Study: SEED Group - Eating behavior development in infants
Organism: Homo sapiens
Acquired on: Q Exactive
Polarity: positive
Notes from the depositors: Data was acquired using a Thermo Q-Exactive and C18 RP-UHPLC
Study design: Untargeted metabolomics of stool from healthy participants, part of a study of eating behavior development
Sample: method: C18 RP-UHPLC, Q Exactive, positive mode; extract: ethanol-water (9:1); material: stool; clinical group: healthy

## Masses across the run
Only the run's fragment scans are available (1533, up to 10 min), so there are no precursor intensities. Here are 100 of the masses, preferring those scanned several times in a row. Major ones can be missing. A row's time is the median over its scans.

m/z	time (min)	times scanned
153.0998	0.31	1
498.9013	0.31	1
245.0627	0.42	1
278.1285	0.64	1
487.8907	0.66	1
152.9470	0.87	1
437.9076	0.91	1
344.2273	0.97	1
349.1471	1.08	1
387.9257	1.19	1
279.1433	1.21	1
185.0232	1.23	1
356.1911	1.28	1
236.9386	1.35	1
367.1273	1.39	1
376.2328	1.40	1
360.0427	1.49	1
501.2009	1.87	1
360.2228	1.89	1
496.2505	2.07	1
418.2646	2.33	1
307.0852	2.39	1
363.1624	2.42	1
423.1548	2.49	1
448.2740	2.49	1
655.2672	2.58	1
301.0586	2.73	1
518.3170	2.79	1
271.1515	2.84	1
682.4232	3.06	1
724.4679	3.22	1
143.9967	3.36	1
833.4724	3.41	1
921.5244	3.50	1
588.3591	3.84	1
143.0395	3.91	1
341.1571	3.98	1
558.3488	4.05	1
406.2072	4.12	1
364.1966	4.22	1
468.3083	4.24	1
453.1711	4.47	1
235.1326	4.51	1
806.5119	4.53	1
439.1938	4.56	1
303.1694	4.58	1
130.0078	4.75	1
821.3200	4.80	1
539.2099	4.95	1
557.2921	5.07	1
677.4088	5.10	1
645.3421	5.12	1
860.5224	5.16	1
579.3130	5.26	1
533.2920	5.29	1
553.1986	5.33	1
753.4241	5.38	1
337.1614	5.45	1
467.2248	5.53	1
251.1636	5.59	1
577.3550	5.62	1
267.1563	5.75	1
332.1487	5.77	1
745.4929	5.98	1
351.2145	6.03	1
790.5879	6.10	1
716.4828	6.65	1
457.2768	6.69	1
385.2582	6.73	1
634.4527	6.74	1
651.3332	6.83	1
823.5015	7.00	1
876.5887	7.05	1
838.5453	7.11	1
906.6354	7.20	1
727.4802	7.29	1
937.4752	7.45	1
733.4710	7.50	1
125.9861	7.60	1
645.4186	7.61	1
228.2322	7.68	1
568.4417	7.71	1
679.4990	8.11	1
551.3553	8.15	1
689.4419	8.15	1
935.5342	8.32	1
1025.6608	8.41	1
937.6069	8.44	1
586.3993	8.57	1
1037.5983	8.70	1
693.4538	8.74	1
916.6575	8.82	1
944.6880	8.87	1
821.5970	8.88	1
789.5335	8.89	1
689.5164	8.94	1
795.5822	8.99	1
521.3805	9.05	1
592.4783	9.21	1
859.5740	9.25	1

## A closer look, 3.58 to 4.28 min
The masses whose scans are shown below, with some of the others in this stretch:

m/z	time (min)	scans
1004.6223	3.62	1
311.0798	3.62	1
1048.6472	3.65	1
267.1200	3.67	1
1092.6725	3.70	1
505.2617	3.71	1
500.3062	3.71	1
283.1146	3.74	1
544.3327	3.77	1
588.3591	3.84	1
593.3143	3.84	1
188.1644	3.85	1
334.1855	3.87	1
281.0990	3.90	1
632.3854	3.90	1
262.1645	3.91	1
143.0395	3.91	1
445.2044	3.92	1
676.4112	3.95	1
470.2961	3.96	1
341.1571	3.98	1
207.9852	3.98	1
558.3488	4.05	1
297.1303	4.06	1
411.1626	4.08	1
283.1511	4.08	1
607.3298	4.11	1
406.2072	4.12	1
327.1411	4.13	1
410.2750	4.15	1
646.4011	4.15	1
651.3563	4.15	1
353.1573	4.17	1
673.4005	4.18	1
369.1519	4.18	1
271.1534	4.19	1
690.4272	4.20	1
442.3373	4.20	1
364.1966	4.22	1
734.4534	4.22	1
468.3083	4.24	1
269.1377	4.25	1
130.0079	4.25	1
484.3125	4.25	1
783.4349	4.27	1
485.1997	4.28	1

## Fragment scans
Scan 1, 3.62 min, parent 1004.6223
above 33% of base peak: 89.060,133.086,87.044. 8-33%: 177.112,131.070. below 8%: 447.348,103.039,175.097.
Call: Likely OCCOCCOCCOCCOCCOCCOCCOCCOCCOCCOCCOCCOCCOCCOCCOCCOCCOCCOCCOCCOCCOCCO (C44H90O23, [M+NH4]+). (p = 0.75).
Chance of each structure for C44H90O23 [M+NH4]+:
  OCCOCCOCCOCCOCCOCCOCCOCCOCCOCCOCCOCCOCCOCCOCCOCCOCCOCCOCCOCCOCCOCCO: 75%
  none of these: 25%
Peaks:
  87.044 = C4H7O2+
  89.060 = C4H9O2+ from *CCOCCO
  103.039 = C4H7O3+
  131.070 = C6H11O3+
  175.097 = C8H15O4+
  177.112 = C8H17O4+ from *CCOCCOCCOCCO
  447.348 = C28H47O4+

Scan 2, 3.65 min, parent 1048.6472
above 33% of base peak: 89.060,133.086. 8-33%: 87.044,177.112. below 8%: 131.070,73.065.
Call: Tentatively OCCOCCOCCOCCOCCOCCOCCOCCOCCOCCOCCOCCOCCOCCOCCOCCOCCOCCOCCOCCOCCOCCOCCO (C46H94O24, [M+NH4]+). (p = 0.67).
Chance of each structure for C46H94O24 [M+NH4]+:
  OCCOCCOCCOCCOCCOCCOCCOCCOCCOCCOCCOCCOCCOCCOCCOCCOCCOCCOCCOCCOCCOCCOCCO: 67%
  none of these: 33%
Peaks:
  73.065 = C4H9O+
  87.044 = C4H7O2+
  89.060 = C4H9O2+
  131.070 = C6H11O3+
  177.112 = C8H17O4+

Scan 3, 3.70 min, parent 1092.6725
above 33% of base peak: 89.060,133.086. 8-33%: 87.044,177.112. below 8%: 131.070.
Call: Likely OCCOCCOCCOCCOCCOCCOCCOCCOCCOCCOCCOCCOCCOCCOCCOCCOCCOCCOCCOCCOCCOCCOCCOCCO (C48H98O25, [M+NH4]+). (p = 0.71).
Chance of each structure for C48H98O25 [M+NH4]+:
  OCCOCCOCCOCCOCCOCCOCCOCCOCCOCCOCCOCCOCCOCCOCCOCCOCCOCCOCCOCCOCCOCCOCCOCCO: 71%
  none of these: 29%
Peaks:
  87.044 = C4H7O2+
  89.060 = C4H9O2+ from *CCOCCO
  131.070 = C6H11O3+
  177.112 = C8H17O4+ from *CCOCCOCCOCCO

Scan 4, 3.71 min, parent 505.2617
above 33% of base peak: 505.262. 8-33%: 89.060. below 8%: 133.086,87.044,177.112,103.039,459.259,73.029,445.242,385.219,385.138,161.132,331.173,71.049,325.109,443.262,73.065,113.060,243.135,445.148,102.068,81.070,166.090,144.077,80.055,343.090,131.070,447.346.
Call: Likely formula C22H42O11 ([M+Na]+, ion C22H42NaO11+). This ion alone may not settle the call. (p = 0.90).
Peaks:
  71.049 = C4H7O+
  73.029 = C3H5O2+
  73.065 = C4H9O+
  81.070 = C6H9+
  87.044 = C4H7O2+
  89.060 = C4H9O2+
  103.039 = C4H7O3+
  113.060 = C6H9O2+
  131.070 = C6H11O3+
  161.132 = C12H17+
  177.112 = C8H17O4+
  331.173 = C14H28NaO7+
  385.219 = C18H34NaO7+
  443.262 = C21H40NaO8+ loss of CH2O3
  445.242 = C20H38NaO9+ loss of C2H4O2
  505.262 = precursor

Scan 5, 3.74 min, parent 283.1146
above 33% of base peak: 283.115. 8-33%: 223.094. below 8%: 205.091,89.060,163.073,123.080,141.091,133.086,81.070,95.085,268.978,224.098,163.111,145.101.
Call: Tentative composition C12H20NaO6+. (p = 0.87).
Chance of each structure for C12H20O6 [M+Na]+:
  (3-acetyloxy-4-hydroxy-5,6-dimethyloxan-2-yl)methyl acetate, CC(=O)OCC1OC(C)C(C)C(O)C1OC(C)=O: 11%
  COC1(C)CC(OC(C)=O)OC(C)C1OC(C)=O: 4%
  none of these: 85%
Peaks:
  81.070 = C6H9+
  89.060 = C4H9O2+
  95.085 = C7H11+
  123.080 = C8H11O+
  141.091 = C8H13O2+
  145.101 = C11H13+
  163.073 = C8H12NaO2+
  163.111 = C11H15O+
  223.094 = C10H16NaO4+ loss of C2H4O2
  283.115 = precursor

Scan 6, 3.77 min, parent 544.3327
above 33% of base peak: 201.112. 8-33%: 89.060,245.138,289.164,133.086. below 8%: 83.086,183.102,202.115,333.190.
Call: Tentatively O=C(CCCCCCC(=O)OCCOCCOCCOCCO)OCCOCCOCCOCCO (C24H46O12, [M+NH4]+). (p = 0.62). Class: Fatty Acyls.
Chance of each structure for C24H46O12 [M+NH4]+:
  O=C(CCCCCCC(=O)OCCOCCOCCOCCO)OCCOCCOCCOCCO: 62%
  none of these: 38%
Peaks:
  83.086 = C6H11+
  89.060 = C4H9O2+
  183.102 = C10H15O3+
  201.112 = C10H17O4+
  245.138 = C12H21O5+
  289.164 = C14H25O6+

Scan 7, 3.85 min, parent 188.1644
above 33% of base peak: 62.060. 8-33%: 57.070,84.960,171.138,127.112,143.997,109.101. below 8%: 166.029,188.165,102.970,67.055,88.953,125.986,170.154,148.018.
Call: [M+H]+ of C10H21NO2; a weak lead is NAE 8:0, CCCCCCCC(=O)NCCO or something close to it. (p = 0.50).
Chance of each structure for C10H21NO2 [M+H]+:
  NAE 8:0, CCCCCCCC(=O)NCCO: 35%
  none of these: 65%
Peaks:
  57.070 = C4H9+
  62.060 = C2H8NO+
  67.055 = C5H7+
  109.101 = C8H13+
  127.112 = C8H15O+ loss of C2H7NO
  170.154 = C10H20NO+ loss of H2O
  171.138 = C10H19O2+ loss of NH3
  188.165 = precursor

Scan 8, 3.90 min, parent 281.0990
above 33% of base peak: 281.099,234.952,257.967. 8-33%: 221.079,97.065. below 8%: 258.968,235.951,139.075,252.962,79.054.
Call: Tentative composition C12H18NaO6+. This scan alone may not settle the call.

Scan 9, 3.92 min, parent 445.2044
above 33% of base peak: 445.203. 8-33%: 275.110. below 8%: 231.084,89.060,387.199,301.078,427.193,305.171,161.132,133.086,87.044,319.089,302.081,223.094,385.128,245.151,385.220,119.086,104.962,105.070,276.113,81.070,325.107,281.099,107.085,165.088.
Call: Likely formula C19H34O10 ([M+Na]+, ion C19H34NaO10+). (p = 0.79).
Peaks:
  81.070 = C6H9+
  87.044 = C4H7O2+
  89.060 = C4H9O2+
  105.070 = C8H9+
  107.085 = C8H11+
  119.086 = C9H11+
  161.132 = C12H17+
  165.088 = C8H14NaO2+
  223.094 = C10H16NaO4+
  231.084 = C8H16NaO6+
  245.151 = C14H22NaO2+
  275.110 = C10H20NaO7+
  281.099 = C12H18NaO6+
  305.171 = C16H26NaO4+
  387.199 = C17H32NaO8+ loss of C2H2O2
  427.193 = C19H32NaO9+ loss of H2O
  445.203 = precursor

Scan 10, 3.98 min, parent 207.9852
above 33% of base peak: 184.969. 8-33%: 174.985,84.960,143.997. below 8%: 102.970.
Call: Likely inorganic or metal-containing ion. (p = 0.80)

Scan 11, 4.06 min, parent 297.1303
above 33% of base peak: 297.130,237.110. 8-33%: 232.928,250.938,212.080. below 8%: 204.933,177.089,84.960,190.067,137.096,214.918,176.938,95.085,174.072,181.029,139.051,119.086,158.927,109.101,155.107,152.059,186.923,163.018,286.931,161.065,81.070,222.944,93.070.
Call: Tentative composition C13H22NaO6+. This spectrum alone may not be enough to confirm it.

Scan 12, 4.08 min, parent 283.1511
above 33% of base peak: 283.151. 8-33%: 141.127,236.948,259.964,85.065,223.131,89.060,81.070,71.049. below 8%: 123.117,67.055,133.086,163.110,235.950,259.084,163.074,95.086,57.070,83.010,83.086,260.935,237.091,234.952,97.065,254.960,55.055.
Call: Tentative composition C13H24NaO5+. (p = 0.83).
Peaks:
  55.055 = C4H7+
  57.070 = C4H9+
  67.055 = C5H7+
  71.049 = C4H7O+
  81.070 = C6H9+
  83.010 = C2H4NaO2+
  83.086 = C6H11+
  85.065 = C5H9O+
  89.060 = C4H9O2+
  95.086 = C7H11+
  97.065 = C6H9O+
  123.117 = C9H15+
  141.127 = C9H17O+
  163.074 = C10H11O2+
  163.110 = C9H16NaO+
  223.131 = C11H20NaO3+ loss of C2H4O2
  283.151 = precursor

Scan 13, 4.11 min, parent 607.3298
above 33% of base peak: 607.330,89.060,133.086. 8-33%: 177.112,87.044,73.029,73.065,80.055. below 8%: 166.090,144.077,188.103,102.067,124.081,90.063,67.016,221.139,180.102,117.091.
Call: Tentative composition C29H51O13+. This scan alone may not settle the call. (p = 0.78).
Chance of each structure for C29H50O13 [M+H]+:
  O=Cc1ccc(OCCOCCOCCOCCOCCOCCOCCOCCOCCOCCOCCO)cc1: 15%
  none of these: 85%
Peaks:
  73.029 = C3H5O2+
  73.065 = C4H9O+
  87.044 = C4H7O2+
  89.060 = C4H9O2+
  117.091 = C6H13O2+
  177.112 = C8H17O4+
  221.139 = C10H21O5+
  607.330 = precursor

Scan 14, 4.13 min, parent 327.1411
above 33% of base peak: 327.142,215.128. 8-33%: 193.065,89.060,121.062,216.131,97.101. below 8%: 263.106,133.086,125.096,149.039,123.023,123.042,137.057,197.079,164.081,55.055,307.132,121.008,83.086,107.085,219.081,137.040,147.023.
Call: Tentative composition C14H24NaO7+. This ion alone may not settle the call. (p = 0.59).
Peaks:
  55.055 = C4H7+
  83.086 = C6H11+
  89.060 = C4H9O2+
  97.101 = C7H13+
  107.085 = C8H11+
  121.062 = C6H10NaO+
  123.042 = C5H8NaO2+
  125.096 = C8H13O+
  137.057 = C6H10NaO2+
  197.079 = C8H14NaO4+
  215.128 = C11H19O4+
  327.142 = precursor

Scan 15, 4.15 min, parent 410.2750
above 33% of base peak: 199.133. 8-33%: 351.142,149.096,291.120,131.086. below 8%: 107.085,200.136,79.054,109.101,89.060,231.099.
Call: Likely formula C19H36O8 ([M+NH4]+, ion C19H40NO8+). (p = 0.87).
Chance of each structure for C19H36O8 [M+NH4]+:
  O=CCCCCCCCC(=O)OCCOCCOCCOCCOCCO (in silico): 6%
  COC(=O)CCCCCCCCC(=O)OCCOCCOCCOCCO (in silico): 4%
  O=C(O)CCCCCCCCCC(=O)OCCOCCOCCOCCO (in silico): 3%
  none of these: 87%
Peaks:
  79.054 = C6H7+
  89.060 = C4H9O2+
  107.085 = C8H11+
  109.101 = C8H13+
  131.086 = C10H11+
  149.096 = C10H13O+
  199.133 = C11H19O3+

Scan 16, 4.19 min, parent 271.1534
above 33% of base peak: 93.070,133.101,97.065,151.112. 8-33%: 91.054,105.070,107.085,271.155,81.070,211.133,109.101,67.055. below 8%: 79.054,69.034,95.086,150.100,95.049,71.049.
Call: Likely formula C14H22O5 ([M+H]+, ion C14H23O5+). (p = 0.79).
Peaks:
  67.055 = C5H7+
  69.034 = C4H5O+
  71.049 = C4H7O+
  79.054 = C6H7+
  81.070 = C6H9+
  91.054 = C7H7+
  93.070 = C7H9+
  95.049 = C6H7O+
  95.086 = C7H11+
  97.065 = C6H9O+
  105.070 = C8H9+
  107.085 = C8H11+
  109.101 = C8H13+
  151.112 = C10H15O+
  211.133 = C12H19O3+ loss of C2H4O2
  271.155 = precursor

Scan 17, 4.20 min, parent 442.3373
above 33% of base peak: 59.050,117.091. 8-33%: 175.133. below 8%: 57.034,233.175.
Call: Likely PPG (7), CC(O)COC(C)COC(C)COC(C)COC(C)COC(C)COC(C)CO (C21H44O8, [M+NH4]+). (p = 0.86). Class: Organooxygen compounds.
Chance of each structure for C21H44O8 [M+NH4]+:
  PPG (7), CC(O)COC(C)COC(C)COC(C)COC(C)COC(C)COC(C)CO: 86%
  CC(O)COCC(C)OCC(C)OCC(C)OCC(C)OCC(C)OCC(C)O: 3%
  none of these: 11%
Peaks:
  57.034 = C3H5O+
  59.050 = C3H7O+
  117.091 = C6H13O2+
  175.133 = C9H19O3+
  233.175 = C12H25O4+

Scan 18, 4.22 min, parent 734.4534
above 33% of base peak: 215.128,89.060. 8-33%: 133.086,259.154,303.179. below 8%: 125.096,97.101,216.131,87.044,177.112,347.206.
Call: Likely formula C33H64O16 ([M+NH4]+, ion C33H68NO16+). (p = 0.86).
Peaks:
  87.044 = C4H7O2+
  89.060 = C4H9O2+
  97.101 = C7H13+
  125.096 = C8H13O+
  177.112 = C8H17O4+
  215.128 = C11H19O4+
  259.154 = C13H23O5+
  303.179 = C15H27O6+
  347.206 = C17H31O7+

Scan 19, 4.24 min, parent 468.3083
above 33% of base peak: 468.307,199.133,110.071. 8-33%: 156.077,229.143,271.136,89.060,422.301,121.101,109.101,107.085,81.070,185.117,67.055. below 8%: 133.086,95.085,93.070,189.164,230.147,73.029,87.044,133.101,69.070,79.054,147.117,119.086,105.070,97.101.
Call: Tentative composition C24H42N3O6+. This scan alone may not settle the call. (p = 0.77).
Peaks:
  67.055 = C5H7+
  69.070 = C5H9+
  73.029 = C3H5O2+
  79.054 = C6H7+
  81.070 = C6H9+
  87.044 = C4H7O2+
  93.070 = C7H9+
  95.085 = C7H11+
  97.101 = C7H13+
  105.070 = C8H9+
  107.085 = C8H11+
  109.101 = C8H13+
  110.071 = C5H8N3+
  119.086 = C9H11+
  121.101 = C9H13+
  147.117 = C11H15+
  156.077 = C6H10N3O2+
  185.117 = C10H17O3+
  189.164 = C14H21+
  199.133 = C11H19O3+
  229.143 = C12H21O4+
  422.301 = C23H40N3O4+ loss of CH2O2
  468.307 = precursor

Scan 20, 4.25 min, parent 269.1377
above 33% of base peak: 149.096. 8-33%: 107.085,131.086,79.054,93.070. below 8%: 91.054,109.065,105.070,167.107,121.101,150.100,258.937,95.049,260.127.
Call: Likely formula C14H20O5 ([M+H]+, ion C14H21O5+). (p = 0.84).
Peaks:
  79.054 = C6H7+
  91.054 = C7H7+
  93.070 = C7H9+
  95.049 = C6H7O+
  105.070 = C8H9+
  107.085 = C8H11+
  109.065 = C7H9O+
  121.101 = C9H13+
  131.086 = C10H11+
  149.096 = C10H13O+
  167.107 = C10H15O2+

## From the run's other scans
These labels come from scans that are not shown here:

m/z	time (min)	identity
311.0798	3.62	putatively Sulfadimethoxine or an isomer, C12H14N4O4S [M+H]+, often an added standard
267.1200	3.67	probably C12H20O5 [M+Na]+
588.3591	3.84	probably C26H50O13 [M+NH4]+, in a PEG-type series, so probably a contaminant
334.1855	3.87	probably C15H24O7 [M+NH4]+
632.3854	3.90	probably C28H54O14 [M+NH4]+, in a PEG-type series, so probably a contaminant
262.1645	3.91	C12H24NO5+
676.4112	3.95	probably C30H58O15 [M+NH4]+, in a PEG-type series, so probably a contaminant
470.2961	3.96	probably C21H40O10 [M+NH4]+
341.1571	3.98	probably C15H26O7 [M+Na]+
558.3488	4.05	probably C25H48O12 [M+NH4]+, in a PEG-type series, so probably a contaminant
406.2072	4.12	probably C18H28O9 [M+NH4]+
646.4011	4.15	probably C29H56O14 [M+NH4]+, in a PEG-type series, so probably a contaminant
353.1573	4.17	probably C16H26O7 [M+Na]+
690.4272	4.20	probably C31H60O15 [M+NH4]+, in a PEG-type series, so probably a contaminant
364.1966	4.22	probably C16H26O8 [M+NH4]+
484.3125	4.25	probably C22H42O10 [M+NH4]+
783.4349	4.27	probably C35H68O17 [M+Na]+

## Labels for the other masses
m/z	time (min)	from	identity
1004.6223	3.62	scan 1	likely OCCOCCOCCOCCOCCOCCOCCOCCOCCOCCOCCOCCOCCOCCOCCOCCOCCOCCOCCOCCOCCOCCO, C44H90O23 [M+NH4]+, usually a lab contaminant
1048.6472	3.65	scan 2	tentatively OCCOCCOCCOCCOCCOCCOCCOCCOCCOCCOCCOCCOCCOCCOCCOCCOCCOCCOCCOCCOCCOCCOCCO, C46H94O24 [M+NH4]+, usually a lab contaminant
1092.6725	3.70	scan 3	likely OCCOCCOCCOCCOCCOCCOCCOCCOCCOCCOCCOCCOCCOCCOCCOCCOCCOCCOCCOCCOCCOCCOCCOCCO, C48H98O25 [M+NH4]+, usually a lab contaminant
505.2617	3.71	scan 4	probably C22H42O11 [M+Na]+
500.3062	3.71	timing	probably [M+NH4]+ of the molecule that gives 505.2617 (C22H42O11)
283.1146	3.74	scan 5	tentatively C12H20NaO6+
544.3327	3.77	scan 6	tentatively O=C(CCCCCCC(=O)OCCOCCOCCOCCO)OCCOCCOCCOCCO, C24H46O12 [M+NH4]+, usually a lab contaminant
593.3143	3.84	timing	probably [M+Na]+ of the molecule that gives 588.3591 (C26H50O13), in a PEG-type series, so probably a contaminant
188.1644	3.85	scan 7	tentatively NAE 8:0 or an isomer, C10H21NO2 [M+H]+
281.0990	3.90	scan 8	tentatively C12H18NaO6+
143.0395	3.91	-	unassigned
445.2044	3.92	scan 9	probably C19H34O10 [M+Na]+
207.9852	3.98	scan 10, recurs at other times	probably an inorganic or metal-containing ion (perhaps background, or a peak's tail)
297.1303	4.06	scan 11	tentatively C13H22NaO6+
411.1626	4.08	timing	probably [M+Na]+ of the molecule that gives 406.2072 (C18H28O9)
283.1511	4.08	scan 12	tentatively C13H24NaO5+
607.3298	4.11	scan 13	tentatively C29H51O13+
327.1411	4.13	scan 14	tentatively C14H24NaO7+
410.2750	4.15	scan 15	probably C19H36O8 [M+NH4]+
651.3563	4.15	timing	probably [M+Na]+ of the molecule that gives 646.4011 (C29H56O14), in a PEG-type series, so probably a contaminant
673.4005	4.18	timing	probably [M+H]+ of the molecule that gives 690.4272 (C31H60O15), in a PEG-type series, so probably a contaminant
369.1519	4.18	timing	probably [M+Na]+ of the molecule that gives 364.1966 (C16H26O8)
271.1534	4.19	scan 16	probably C14H22O5 [M+H]+
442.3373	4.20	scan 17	likely PPG (7), C21H44O8 [M+NH4]+, usually a lab contaminant
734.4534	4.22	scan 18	probably C33H64O16 [M+NH4]+, in a PEG-type series, so probably a contaminant
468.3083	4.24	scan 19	tentatively C24H42N3O6+
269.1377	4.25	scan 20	probably C14H20O5 [M+H]+
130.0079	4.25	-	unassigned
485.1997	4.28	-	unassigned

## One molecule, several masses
- At 3.71 min, 2 masses probably come from one molecule, C22H42O11: 505.2617 [M+Na]+ and 500.3062 [M+NH4]+.
- At 3.84 min, 2 masses probably come from one molecule, C26H50O13, in a PEG-type series, so probably a contaminant: 588.3591 [M+NH4]+ and 593.3143 [M+Na]+.
- At 4.12 min, 2 masses probably come from one molecule, C18H28O9: 406.2072 [M+NH4]+ and 411.1626 [M+Na]+.
- At 4.15 min, 2 masses probably come from one molecule, C29H56O14, in a PEG-type series, so probably a contaminant: 646.4011 [M+NH4]+ and 651.3563 [M+Na]+.
- At 4.20 min, 2 masses probably come from one molecule, C31H60O15, in a PEG-type series, so probably a contaminant: 690.4272 [M+NH4]+ and 673.4005 [M+H]+.
- At 4.22 min, 2 masses probably come from one molecule, C16H26O8: 364.1966 [M+NH4]+ and 369.1519 [M+Na]+.